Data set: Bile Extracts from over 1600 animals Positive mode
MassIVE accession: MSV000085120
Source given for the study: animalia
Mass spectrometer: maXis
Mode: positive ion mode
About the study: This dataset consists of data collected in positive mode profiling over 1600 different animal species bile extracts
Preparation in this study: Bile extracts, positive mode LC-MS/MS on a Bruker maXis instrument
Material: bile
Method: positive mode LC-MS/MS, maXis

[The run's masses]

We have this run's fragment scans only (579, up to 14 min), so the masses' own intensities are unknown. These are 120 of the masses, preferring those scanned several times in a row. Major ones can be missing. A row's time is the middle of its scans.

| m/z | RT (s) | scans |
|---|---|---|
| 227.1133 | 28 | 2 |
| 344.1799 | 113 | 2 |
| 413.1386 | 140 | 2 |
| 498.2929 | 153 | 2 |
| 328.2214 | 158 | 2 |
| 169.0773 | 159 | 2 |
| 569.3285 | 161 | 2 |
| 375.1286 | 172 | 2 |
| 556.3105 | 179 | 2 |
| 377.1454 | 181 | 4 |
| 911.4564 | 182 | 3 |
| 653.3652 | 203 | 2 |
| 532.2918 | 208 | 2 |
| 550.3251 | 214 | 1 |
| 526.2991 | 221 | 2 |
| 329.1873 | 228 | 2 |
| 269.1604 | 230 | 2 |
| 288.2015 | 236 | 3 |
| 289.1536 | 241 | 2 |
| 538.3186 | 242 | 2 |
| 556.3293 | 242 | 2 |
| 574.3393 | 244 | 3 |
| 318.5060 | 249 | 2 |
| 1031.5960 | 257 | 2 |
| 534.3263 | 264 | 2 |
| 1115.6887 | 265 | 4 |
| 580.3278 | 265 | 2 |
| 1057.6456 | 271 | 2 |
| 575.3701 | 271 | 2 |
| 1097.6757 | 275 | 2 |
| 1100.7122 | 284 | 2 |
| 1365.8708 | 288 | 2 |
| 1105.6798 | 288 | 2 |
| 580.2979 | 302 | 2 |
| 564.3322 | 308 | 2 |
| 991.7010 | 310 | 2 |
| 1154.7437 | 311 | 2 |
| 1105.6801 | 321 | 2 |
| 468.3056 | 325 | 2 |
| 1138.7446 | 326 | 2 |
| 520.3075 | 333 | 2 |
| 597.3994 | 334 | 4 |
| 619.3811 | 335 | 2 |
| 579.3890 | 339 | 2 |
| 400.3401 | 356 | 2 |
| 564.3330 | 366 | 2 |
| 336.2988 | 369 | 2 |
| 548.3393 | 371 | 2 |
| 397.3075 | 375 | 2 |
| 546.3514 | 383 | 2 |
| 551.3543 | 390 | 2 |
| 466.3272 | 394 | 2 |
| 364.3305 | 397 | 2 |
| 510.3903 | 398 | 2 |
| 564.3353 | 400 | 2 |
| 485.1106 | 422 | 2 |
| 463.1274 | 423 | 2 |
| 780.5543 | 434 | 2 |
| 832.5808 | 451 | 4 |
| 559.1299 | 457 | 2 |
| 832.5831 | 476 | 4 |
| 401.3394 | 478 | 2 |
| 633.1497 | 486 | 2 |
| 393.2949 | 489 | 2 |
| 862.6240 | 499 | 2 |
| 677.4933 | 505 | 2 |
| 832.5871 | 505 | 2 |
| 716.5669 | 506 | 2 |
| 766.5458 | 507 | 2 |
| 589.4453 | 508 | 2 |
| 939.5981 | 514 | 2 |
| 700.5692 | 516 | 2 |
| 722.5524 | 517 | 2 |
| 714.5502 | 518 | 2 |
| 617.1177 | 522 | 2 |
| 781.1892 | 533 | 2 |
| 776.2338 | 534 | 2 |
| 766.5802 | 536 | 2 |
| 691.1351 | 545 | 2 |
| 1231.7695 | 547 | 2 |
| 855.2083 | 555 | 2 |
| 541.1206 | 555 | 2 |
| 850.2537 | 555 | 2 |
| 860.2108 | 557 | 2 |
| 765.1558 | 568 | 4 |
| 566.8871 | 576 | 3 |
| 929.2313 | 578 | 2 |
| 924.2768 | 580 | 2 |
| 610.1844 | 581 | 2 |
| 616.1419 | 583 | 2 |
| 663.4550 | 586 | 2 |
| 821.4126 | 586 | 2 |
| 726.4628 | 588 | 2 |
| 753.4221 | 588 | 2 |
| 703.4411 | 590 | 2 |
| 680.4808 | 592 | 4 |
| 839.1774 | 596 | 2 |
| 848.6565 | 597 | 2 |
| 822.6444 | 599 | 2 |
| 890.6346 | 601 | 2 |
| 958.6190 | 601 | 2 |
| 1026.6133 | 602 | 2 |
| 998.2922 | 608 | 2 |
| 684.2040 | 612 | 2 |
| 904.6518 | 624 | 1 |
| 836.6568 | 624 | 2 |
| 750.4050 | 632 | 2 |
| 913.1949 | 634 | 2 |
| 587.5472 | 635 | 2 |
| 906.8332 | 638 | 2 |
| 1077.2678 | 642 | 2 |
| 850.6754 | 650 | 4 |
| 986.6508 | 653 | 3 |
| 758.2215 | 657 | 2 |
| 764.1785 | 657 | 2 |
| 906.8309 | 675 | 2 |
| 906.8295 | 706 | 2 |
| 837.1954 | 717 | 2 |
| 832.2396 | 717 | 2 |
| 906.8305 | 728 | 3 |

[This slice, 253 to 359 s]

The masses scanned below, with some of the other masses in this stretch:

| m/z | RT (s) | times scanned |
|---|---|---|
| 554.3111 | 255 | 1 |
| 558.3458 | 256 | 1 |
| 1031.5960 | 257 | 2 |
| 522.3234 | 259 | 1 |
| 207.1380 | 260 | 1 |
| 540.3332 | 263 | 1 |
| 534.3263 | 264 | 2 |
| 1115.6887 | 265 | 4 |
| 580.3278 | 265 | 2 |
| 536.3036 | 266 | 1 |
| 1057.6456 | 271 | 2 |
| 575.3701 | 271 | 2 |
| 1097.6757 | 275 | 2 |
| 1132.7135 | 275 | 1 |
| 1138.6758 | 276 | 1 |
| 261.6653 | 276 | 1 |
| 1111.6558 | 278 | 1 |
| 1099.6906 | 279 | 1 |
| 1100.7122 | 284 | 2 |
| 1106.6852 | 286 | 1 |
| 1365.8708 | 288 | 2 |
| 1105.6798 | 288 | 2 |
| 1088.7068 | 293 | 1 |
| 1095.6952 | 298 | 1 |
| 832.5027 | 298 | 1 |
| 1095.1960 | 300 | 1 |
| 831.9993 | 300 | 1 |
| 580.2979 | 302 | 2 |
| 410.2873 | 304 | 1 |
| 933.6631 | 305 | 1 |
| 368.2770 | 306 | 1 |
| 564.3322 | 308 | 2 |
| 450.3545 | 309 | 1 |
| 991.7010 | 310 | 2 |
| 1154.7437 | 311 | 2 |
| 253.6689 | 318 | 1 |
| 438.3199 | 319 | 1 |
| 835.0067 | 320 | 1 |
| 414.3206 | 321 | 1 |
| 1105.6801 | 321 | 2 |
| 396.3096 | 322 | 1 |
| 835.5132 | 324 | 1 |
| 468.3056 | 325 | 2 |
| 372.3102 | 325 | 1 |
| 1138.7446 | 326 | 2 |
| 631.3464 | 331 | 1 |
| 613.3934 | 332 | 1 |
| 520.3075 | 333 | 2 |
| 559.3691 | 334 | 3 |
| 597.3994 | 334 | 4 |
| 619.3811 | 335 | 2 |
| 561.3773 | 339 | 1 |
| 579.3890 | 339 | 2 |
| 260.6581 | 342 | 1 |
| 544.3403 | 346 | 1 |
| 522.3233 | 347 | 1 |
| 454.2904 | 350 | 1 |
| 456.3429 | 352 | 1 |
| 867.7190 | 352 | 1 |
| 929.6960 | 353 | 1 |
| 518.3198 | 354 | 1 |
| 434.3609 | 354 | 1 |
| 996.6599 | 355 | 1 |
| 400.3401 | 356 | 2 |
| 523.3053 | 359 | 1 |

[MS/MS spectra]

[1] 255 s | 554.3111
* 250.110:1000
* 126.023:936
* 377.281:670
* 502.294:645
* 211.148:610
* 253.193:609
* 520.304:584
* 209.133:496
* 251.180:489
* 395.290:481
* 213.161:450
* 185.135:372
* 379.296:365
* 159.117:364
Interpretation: Best ion formula, uncertain: C29H48NO7S+. (p = 0.56).
Peaks: 126.023 C2H8NO3S+; 159.117 C12H15+; 185.135 C11H21S+; 209.133 C16H17+; 211.148 C16H19+; 251.180 C19H23+; 253.193 C19H25+; 377.281 C27H37O+

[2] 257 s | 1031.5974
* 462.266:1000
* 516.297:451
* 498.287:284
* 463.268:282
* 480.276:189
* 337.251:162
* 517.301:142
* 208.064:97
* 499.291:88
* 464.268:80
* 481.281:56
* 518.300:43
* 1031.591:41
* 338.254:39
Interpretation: Ion formula C52H91N2O14S2+; adduct and structure open. (p = 1.00).
Peaks: 208.064 C7H14NO4S+; 1031.591 C52H91N2O14S2+ precursor

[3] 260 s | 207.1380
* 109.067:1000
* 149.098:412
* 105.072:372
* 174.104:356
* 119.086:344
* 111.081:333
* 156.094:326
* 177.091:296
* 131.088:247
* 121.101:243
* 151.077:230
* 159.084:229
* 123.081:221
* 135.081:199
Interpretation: Best ion formula, uncertain: C13H19O2+. (p = 0.84).
Peaks: 111.081 C7H11O+ (loss of C6H8O); 119.086 C9H11+ (loss of C4H8O2); 121.101 C9H13+ (loss of C4H6O2); 123.081 C8H11O+ (loss of C5H8O); 135.081 C9H11O+ (loss of C4H8O); 149.098 C10H13O+ (loss of C3H6O); 151.077 C9H11O2+ (loss of C4H8); 177.091 C11H13O2+ (loss of C2H6)
Structure candidates for C13H18O2 [M+H]+, most likely first: CC1=CCC2(O1)C(C)=CC(=O)CC2(C)C: 0.07; 4-Oxo-b-ionone, CC(=O)C=CC1=C(C)C(=O)CCC1(C)C: 0.04; CC1=CC2=CCC(C)(C)C2(O)CC(=O)C1: 0.03; not listed: 0.86

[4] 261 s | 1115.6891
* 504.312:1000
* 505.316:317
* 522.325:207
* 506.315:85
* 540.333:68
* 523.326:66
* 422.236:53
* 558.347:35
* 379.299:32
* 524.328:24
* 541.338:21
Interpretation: Ion formula C58H103N2O14S2+; adduct and structure open. (p = 0.93)

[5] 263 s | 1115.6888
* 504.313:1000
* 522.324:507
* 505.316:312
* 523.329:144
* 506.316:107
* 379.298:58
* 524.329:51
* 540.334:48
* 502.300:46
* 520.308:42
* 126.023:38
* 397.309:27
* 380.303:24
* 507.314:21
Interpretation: Ion formula C58H103N2O14S2+; adduct and structure open.

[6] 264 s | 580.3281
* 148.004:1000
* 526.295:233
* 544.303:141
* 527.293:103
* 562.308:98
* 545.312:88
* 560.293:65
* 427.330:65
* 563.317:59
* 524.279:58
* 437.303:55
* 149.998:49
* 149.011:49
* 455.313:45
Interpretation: Likely formula C29H51NO7S ([M+Na]+, ion C29H51NNaO7S+). (p = 0.96). Likely class: Steroids and steroid derivatives.
Peaks: 149.998 C5H5NNaOS+
Structure candidates for C29H51NO7S [M+Na]+, most likely first: CC(CCCC(C)C1CCC2C3C(O)CC4CC(O)CC(O)C4(C)C3CCC12C)C(=O)NCCS(=O)(=O)O: 0.07; CC(CCCC(C)C1CCC2C3C(O)CC4CC(O)CCC4(C)C3CC(O)C12C)C(=O)NCCS(=O)(=O)O: 0.06; not listed: 0.87

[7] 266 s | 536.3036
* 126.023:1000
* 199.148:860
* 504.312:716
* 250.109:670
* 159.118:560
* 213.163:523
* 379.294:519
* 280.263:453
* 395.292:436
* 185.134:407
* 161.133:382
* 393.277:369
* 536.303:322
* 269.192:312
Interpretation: Best ion formula, uncertain: C29H46NO6S+. This scan alone may not settle the call. (p = 0.72).
Peaks: 126.023 C2H8NO3S+; 159.118 C12H15+; 161.133 C12H17+; 185.134 C14H17+; 199.148 C15H19+; 213.163 C16H21+; 280.263 C18H34NO+; 393.277 C27H37O2+; 395.292 C27H39O2+; 536.303 C29H46NO6S+ precursor

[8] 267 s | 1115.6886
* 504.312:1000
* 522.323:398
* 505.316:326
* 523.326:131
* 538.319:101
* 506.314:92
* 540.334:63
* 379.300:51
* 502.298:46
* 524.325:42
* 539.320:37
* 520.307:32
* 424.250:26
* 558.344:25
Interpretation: Ion formula C58H103N2O14S2+; adduct and structure open. (p = 0.93) Likely class: Steroids and steroid derivatives.

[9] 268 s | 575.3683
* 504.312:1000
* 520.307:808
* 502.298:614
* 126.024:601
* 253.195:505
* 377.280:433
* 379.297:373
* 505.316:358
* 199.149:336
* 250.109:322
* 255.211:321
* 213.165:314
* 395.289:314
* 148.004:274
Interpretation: Best ion formula, uncertain: C29H55N2O7S+. (p = 0.59).
Peaks: 199.149 C15H19+; 213.165 C16H21+; 253.195 C19H25+; 255.211 C19H27+; 395.289 C22H39N2O4+
Structure candidates for C29H51NO7S [M+NH4]+, most likely first: CC(CCCC(C)C1CCC2C3C(O)CC4CC(O)CCC4(C)C3CC(O)C12C)C(=O)NCCS(=O)(=O)O: 0.40; not listed: 0.60

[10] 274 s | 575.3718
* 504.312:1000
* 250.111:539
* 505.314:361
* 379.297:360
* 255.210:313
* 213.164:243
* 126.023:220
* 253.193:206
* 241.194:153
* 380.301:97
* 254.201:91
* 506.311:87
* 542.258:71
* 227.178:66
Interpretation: [M+NH4]+ of C29H51NO7S; a weak lead is CC(CCCC(C)C1CCC2C3C(O)CC4CC(O)CCC4(C)C3CC(O)C12C)C(=O)NCCS(=O)(=O)O or something close to it. (p = 0.52). Likely class: Steroids and steroid derivatives.
Peaks: 126.023 C2H8NO3S+; 213.164 C16H21+; 241.194 C18H25+; 250.111 C10H20NO4S+; 255.210 C19H27+; 506.311 C25H48NO7S+ (loss of C4H7N)
Structure candidates for C29H51NO7S [M+NH4]+, most likely first: CC(CCCC(C)C1CCC2C3C(O)CC4CC(O)CCC4(C)C3CC(O)C12C)C(=O)NCCS(=O)(=O)O: 0.15; CC(CCCC(C)C1C(O)CC2C3C(O)CC4CC(O)CCC4(C)C3CCC21C)C(=O)NCCS(=O)(=O)O (in silico): 0.05; not listed: 0.80

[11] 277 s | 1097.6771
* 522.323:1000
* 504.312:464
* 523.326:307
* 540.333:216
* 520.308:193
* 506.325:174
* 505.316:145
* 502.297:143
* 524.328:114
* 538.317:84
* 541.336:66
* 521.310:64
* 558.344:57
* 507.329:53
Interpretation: Best ion formula, uncertain: C58H101N2O13S2+. This ion alone may not settle the call. Much of the strong signal is not assigned to this ion.

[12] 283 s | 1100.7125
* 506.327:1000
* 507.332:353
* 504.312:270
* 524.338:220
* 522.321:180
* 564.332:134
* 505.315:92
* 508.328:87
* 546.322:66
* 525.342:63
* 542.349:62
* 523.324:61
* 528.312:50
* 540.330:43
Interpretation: Likely formula C29H51NO6S ([2M+NH4]+, ion C58H106N3O12S2+). This ion alone may not settle the call. (p = 0.92)

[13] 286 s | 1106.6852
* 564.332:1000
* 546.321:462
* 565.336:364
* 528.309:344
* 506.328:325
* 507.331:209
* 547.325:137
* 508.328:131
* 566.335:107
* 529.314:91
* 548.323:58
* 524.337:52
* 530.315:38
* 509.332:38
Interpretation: Best ion formula, uncertain: C58H102N2NaO12S2+. What was isolated is the M+1 isotope of that ion.

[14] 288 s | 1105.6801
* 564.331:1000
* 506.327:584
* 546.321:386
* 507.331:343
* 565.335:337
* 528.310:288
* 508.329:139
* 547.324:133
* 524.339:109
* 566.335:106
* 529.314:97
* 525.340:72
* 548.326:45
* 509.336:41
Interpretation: Best ion formula, uncertain: C58H102N2NaO12S2+. Much of the strong signal is not assigned to this ion.

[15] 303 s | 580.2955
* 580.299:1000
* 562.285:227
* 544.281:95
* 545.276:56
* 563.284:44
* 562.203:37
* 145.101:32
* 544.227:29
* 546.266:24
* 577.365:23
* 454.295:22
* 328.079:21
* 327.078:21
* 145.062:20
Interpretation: Level 4: C30H39FN7O2P | [M+H]+.
Peaks: 545.276 C30H38N6O2P+ (loss of H2FN); 580.299 C30H40FN7O2P+ precursor

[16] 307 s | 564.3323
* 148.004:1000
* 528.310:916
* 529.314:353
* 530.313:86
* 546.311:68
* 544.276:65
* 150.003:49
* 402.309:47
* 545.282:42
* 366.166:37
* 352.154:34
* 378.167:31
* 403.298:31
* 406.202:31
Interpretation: Likely formula C29H51NO6S ([M+Na]+, ion C29H51NNaO6S+). (p = 0.98). Likely class: Steroids and steroid derivatives.
Peaks: 150.003 C3H4NO6+

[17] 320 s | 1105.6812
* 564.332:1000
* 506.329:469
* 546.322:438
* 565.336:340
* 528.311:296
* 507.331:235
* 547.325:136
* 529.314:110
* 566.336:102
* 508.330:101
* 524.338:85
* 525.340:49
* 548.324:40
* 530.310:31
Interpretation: Best ion formula, uncertain: C58H102N2NaO12S2+. Much of the strong signal is not assigned to this ion.

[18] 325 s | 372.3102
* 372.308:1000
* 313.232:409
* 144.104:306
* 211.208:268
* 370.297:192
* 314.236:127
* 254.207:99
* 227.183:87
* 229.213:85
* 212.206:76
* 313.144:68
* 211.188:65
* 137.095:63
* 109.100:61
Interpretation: Ion formula C21H42NO4+; adduct and structure open.

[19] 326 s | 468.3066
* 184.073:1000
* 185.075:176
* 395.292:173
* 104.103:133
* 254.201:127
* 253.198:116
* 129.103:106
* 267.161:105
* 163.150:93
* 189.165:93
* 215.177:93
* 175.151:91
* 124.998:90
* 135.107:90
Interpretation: Best ion formula, uncertain: C22H47NO7P+. (p = 0.80). Likely class: Glycerophospholipids.
Peaks: 163.150 C12H19+; 184.073 C5H15NO4P+; 189.165 C14H21+; 395.292 C20H44O5P+ (loss of C2H3NO2)

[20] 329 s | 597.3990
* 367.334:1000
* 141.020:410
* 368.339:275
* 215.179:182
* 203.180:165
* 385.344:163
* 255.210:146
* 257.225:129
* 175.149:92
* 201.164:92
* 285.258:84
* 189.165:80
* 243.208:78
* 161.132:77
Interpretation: Likely formula C33H56O9 ([M+H]+, ion C33H57O9+). (p = 0.97). Likely class: Steroids and steroid derivatives.
Peaks: 141.020 C6H5O4+; 161.132 C12H17+; 175.149 C13H19+; 189.165 C14H21+; 201.164 C15H21+; 203.180 C15H23+; 215.179 C16H23+; 255.210 C19H27+; 257.225 C19H29+; 285.258 C21H33+; 367.334 C27H43+; 385.344 C27H45O+

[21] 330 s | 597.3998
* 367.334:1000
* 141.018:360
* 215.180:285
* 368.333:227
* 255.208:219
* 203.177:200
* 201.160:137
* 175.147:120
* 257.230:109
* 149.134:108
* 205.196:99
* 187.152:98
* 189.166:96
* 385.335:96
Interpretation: Likely formula C33H56O9 ([M+H]+, ion C33H57O9+). (p = 0.93). Likely class: Steroids and steroid derivatives.
Peaks: 141.018 C6H5O4+; 149.134 C11H17+; 175.147 C13H19+; 205.196 C15H25+; 215.180 C16H23+; 367.334 C27H43+; 385.335 C23H45O4+

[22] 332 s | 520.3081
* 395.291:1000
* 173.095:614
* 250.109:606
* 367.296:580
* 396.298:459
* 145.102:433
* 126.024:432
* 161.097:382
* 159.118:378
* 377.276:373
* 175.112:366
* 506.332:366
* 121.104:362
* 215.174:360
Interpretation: Small ions: 159.118 C12H15+. Formula: undetermined. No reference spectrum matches.

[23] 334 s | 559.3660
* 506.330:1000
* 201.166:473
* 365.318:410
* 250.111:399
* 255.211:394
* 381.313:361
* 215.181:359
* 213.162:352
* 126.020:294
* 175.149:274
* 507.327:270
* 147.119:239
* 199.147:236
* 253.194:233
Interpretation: Best ion formula, uncertain: C33H51O7+. This scan alone may not settle the call. (p = 0.59).
Peaks: 147.119 C11H15+; 175.149 C13H19+; 199.147 C15H19+; 201.166 C15H21+; 215.181 C16H23+; 253.194 C19H25+; 255.211 C19H27+; 365.318 C27H41+; 381.313 C27H41O+

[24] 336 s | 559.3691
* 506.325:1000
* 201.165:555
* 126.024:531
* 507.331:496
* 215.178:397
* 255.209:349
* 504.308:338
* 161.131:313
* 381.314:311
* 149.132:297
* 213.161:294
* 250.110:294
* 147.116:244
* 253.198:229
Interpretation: Formula: undetermined. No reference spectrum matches.

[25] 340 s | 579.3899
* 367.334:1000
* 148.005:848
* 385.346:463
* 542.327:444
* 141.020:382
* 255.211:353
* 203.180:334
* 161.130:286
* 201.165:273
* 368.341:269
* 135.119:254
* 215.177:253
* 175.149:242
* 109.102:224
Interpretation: Appears at about the same time as scan 20, and together they fit one molecule, C33H56O9, as [M+H]+ there and [M+H-H2O]+ here. The ion is then C33H55O8+.
Peaks: 109.102 C8H13+; 141.020 C6H5O4+; 175.149 C13H19+; 201.165 C15H21+; 203.180 C15H23+; 255.211 C19H27+; 367.334 C27H43+; 385.346 C27H45O+

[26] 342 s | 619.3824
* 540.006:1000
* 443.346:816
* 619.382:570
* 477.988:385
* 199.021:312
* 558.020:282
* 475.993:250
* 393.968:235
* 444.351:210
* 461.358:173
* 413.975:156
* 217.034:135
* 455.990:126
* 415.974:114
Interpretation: This mass peaks at the same time as that of scan 20, and the two masses fit one molecule, C33H56O9, as [M+H]+ there and [M+Na]+ here. The ion is then C33H56NaO9+.

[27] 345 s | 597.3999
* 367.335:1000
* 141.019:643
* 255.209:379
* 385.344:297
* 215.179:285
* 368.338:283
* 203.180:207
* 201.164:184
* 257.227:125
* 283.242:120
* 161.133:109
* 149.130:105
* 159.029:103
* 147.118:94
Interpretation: Likely formula C33H56O9 ([M+H]+, ion C33H57O9+). (p = 0.96). Likely class: Steroids and steroid derivatives.
Peaks: 141.019 C6H5O4+; 147.118 C11H15+; 159.029 C6H7O5+; 161.133 C12H17+; 201.164 C15H21+; 203.180 C15H23+; 215.179 C16H23+; 255.209 C19H27+; 257.227 C19H29+; 283.242 C21H31+; 367.335 C27H43+; 385.344 C27H45O+

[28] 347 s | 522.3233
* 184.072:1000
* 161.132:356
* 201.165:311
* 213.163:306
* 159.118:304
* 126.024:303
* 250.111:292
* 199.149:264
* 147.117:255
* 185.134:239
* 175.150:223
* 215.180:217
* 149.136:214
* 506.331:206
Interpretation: Small ions: 147.117 C11H15+. Formula: undetermined. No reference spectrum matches.

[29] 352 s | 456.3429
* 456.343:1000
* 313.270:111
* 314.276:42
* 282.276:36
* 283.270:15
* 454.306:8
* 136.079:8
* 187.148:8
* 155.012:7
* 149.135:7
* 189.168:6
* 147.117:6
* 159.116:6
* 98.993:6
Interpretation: Ion formula C27H47NNaO3+; adduct and structure open. This ion alone may not settle the call.

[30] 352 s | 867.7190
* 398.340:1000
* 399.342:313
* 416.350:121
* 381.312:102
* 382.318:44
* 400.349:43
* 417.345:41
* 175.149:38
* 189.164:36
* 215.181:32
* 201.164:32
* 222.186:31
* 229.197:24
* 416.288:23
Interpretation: Likely formula C27H47NO3 ([2M+H]+, ion C54H95N2O6+). This ion alone may not settle the call. (p = 0.73)

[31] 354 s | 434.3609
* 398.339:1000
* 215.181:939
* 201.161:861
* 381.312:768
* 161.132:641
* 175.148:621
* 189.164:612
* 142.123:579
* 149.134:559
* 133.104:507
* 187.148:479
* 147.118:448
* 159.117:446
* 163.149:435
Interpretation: Appears at about the same time as scan 30, and together they fit one molecule, C27H47NO3, as [2M+H]+ there and [M+H]+ here. So this ion is probably C27H48NO3+.
Peaks: 142.123 C8H16NO+; 147.118 C11H15+; 149.134 C11H17+; 159.117 C12H15+; 161.132 C12H17+; 163.149 C12H19+; 175.148 C13H19+; 187.148 C14H19+; 189.164 C14H21+; 215.181 C16H23+; 398.339 C27H44NO+ (loss of 2 H2O)
Structure candidates for C27H47NO3 [M+H]+, most likely first: CC(CCCC(C)C1CCC2C3C(O)CC4CC(O)CCC4(C)C3CCC12C)C(N)=O (in silico): 0.13; not listed: 0.87

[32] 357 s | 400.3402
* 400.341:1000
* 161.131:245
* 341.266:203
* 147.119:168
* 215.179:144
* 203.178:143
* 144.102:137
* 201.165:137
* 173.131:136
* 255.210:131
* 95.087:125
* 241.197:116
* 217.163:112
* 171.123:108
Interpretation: Ion formula C23H46NO4+; adduct and structure open. This scan alone may not settle the call.

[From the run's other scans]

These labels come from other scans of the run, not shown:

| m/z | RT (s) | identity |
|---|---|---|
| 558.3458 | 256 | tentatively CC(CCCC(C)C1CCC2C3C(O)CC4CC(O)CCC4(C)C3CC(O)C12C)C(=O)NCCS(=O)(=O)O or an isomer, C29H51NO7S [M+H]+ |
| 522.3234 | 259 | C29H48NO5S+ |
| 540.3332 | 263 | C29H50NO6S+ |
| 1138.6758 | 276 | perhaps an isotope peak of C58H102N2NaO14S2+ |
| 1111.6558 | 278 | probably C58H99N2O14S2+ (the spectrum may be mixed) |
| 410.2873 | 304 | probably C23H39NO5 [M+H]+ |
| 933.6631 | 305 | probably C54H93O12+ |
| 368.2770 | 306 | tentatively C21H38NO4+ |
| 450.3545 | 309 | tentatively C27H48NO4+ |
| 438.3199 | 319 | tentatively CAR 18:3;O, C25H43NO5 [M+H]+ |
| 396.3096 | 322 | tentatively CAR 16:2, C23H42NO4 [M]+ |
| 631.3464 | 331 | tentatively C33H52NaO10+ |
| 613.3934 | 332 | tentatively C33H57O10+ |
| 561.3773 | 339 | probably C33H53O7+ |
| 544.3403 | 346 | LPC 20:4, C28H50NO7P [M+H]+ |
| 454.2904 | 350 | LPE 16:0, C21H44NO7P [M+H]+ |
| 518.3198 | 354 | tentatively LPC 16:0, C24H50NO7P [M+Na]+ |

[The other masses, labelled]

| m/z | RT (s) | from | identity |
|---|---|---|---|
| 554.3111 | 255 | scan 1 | tentatively C29H48NO7S+ |
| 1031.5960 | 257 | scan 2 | C52H91N2O14S2+ |
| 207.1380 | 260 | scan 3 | tentatively C13H19O2+ |
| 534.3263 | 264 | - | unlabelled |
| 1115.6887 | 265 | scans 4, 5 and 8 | C58H103N2O14S2+ |
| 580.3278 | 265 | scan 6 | probably C29H51NO7S [M+Na]+ |
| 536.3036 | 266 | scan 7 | tentatively C29H46NO6S+ |
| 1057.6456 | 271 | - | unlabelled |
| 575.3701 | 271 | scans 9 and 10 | tentatively CC(CCCC(C)C1CCC2C3C(O)CC4CC(O)CCC4(C)C3CC(O)C12C)C(=O)NCCS(=O)(=O)O or an isomer, C29H51NO7S [M+NH4]+ |
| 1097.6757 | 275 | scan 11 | tentatively C58H101N2O13S2+ (the spectrum may be mixed) |
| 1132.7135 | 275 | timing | probably [2M+NH4]+ of the molecule that gives 575.3701 (C29H51NO7S) |
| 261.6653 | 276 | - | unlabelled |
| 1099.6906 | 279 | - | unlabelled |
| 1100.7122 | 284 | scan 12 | probably C29H51NO6S [2M+NH4]+ |
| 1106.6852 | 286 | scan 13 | perhaps an isotope peak of C58H102N2NaO12S2+ |
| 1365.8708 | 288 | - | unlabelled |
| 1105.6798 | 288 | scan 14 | tentatively C58H102N2NaO12S2+ (the spectrum may be mixed) |
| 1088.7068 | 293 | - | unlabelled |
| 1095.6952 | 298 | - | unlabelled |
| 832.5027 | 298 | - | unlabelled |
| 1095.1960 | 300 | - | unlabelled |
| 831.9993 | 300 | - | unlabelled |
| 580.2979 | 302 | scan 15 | probably C30H39FN7O2P [M+H]+ |
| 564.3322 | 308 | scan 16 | probably C29H51NO6S [M+Na]+ |
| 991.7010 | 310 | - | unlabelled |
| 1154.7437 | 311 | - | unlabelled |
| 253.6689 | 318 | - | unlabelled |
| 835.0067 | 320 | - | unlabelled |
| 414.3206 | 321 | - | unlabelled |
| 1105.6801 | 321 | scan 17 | tentatively C58H102N2NaO12S2+ (the spectrum may be mixed) |
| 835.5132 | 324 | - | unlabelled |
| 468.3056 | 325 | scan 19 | tentatively C22H47NO7P+ |
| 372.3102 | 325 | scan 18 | probably C21H42NO4+ |
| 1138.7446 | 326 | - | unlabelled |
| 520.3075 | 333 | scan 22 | unlabelled |
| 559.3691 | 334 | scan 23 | tentatively C33H51O7+ |
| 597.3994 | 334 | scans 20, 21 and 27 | probably C33H56O9 [M+H]+ |
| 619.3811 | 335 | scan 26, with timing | probably [M+Na]+ of the molecule that gives 597.3994 (C33H56O9) |
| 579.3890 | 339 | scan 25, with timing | probably [M+H-H2O]+ of the molecule that gives 597.3994 (C33H56O9) |
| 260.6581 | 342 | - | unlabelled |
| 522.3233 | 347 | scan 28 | unlabelled |
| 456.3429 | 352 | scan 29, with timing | probably [M+Na]+ of the molecule that gives 434.3609 (C27H47NO3) |
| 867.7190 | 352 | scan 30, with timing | probably [2M+H]+ of the molecule that gives 434.3609 (C27H47NO3) |
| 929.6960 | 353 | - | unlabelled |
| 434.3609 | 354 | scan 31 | probably C27H47NO3 [M+H]+ |
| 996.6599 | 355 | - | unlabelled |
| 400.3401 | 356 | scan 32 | probably C23H46NO4+ |
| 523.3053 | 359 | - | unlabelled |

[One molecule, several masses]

- At 271 s, 2 masses probably come from one molecule, tentatively CC(CCCC(C)C1CCC2C3C(O)CC4CC(O)CCC4(C)C3CC(O)C12C)C(=O)NCCS(=O)(=O)O or an isomer (C29H51NO7S): 575.3701 [M+NH4]+ and 1132.7135 [2M+NH4]+.
- At 334 s, 3 masses probably come from one molecule, C33H56O9: 597.3994 [M+H]+, 619.3811 [M+Na]+ and 579.3890 [M+H-H2O]+.
- At 354 s, 3 masses probably come from one molecule, C27H47NO3: 434.3609 [M+H]+, 456.3429 [M+Na]+ and 867.7190 [2M+H]+.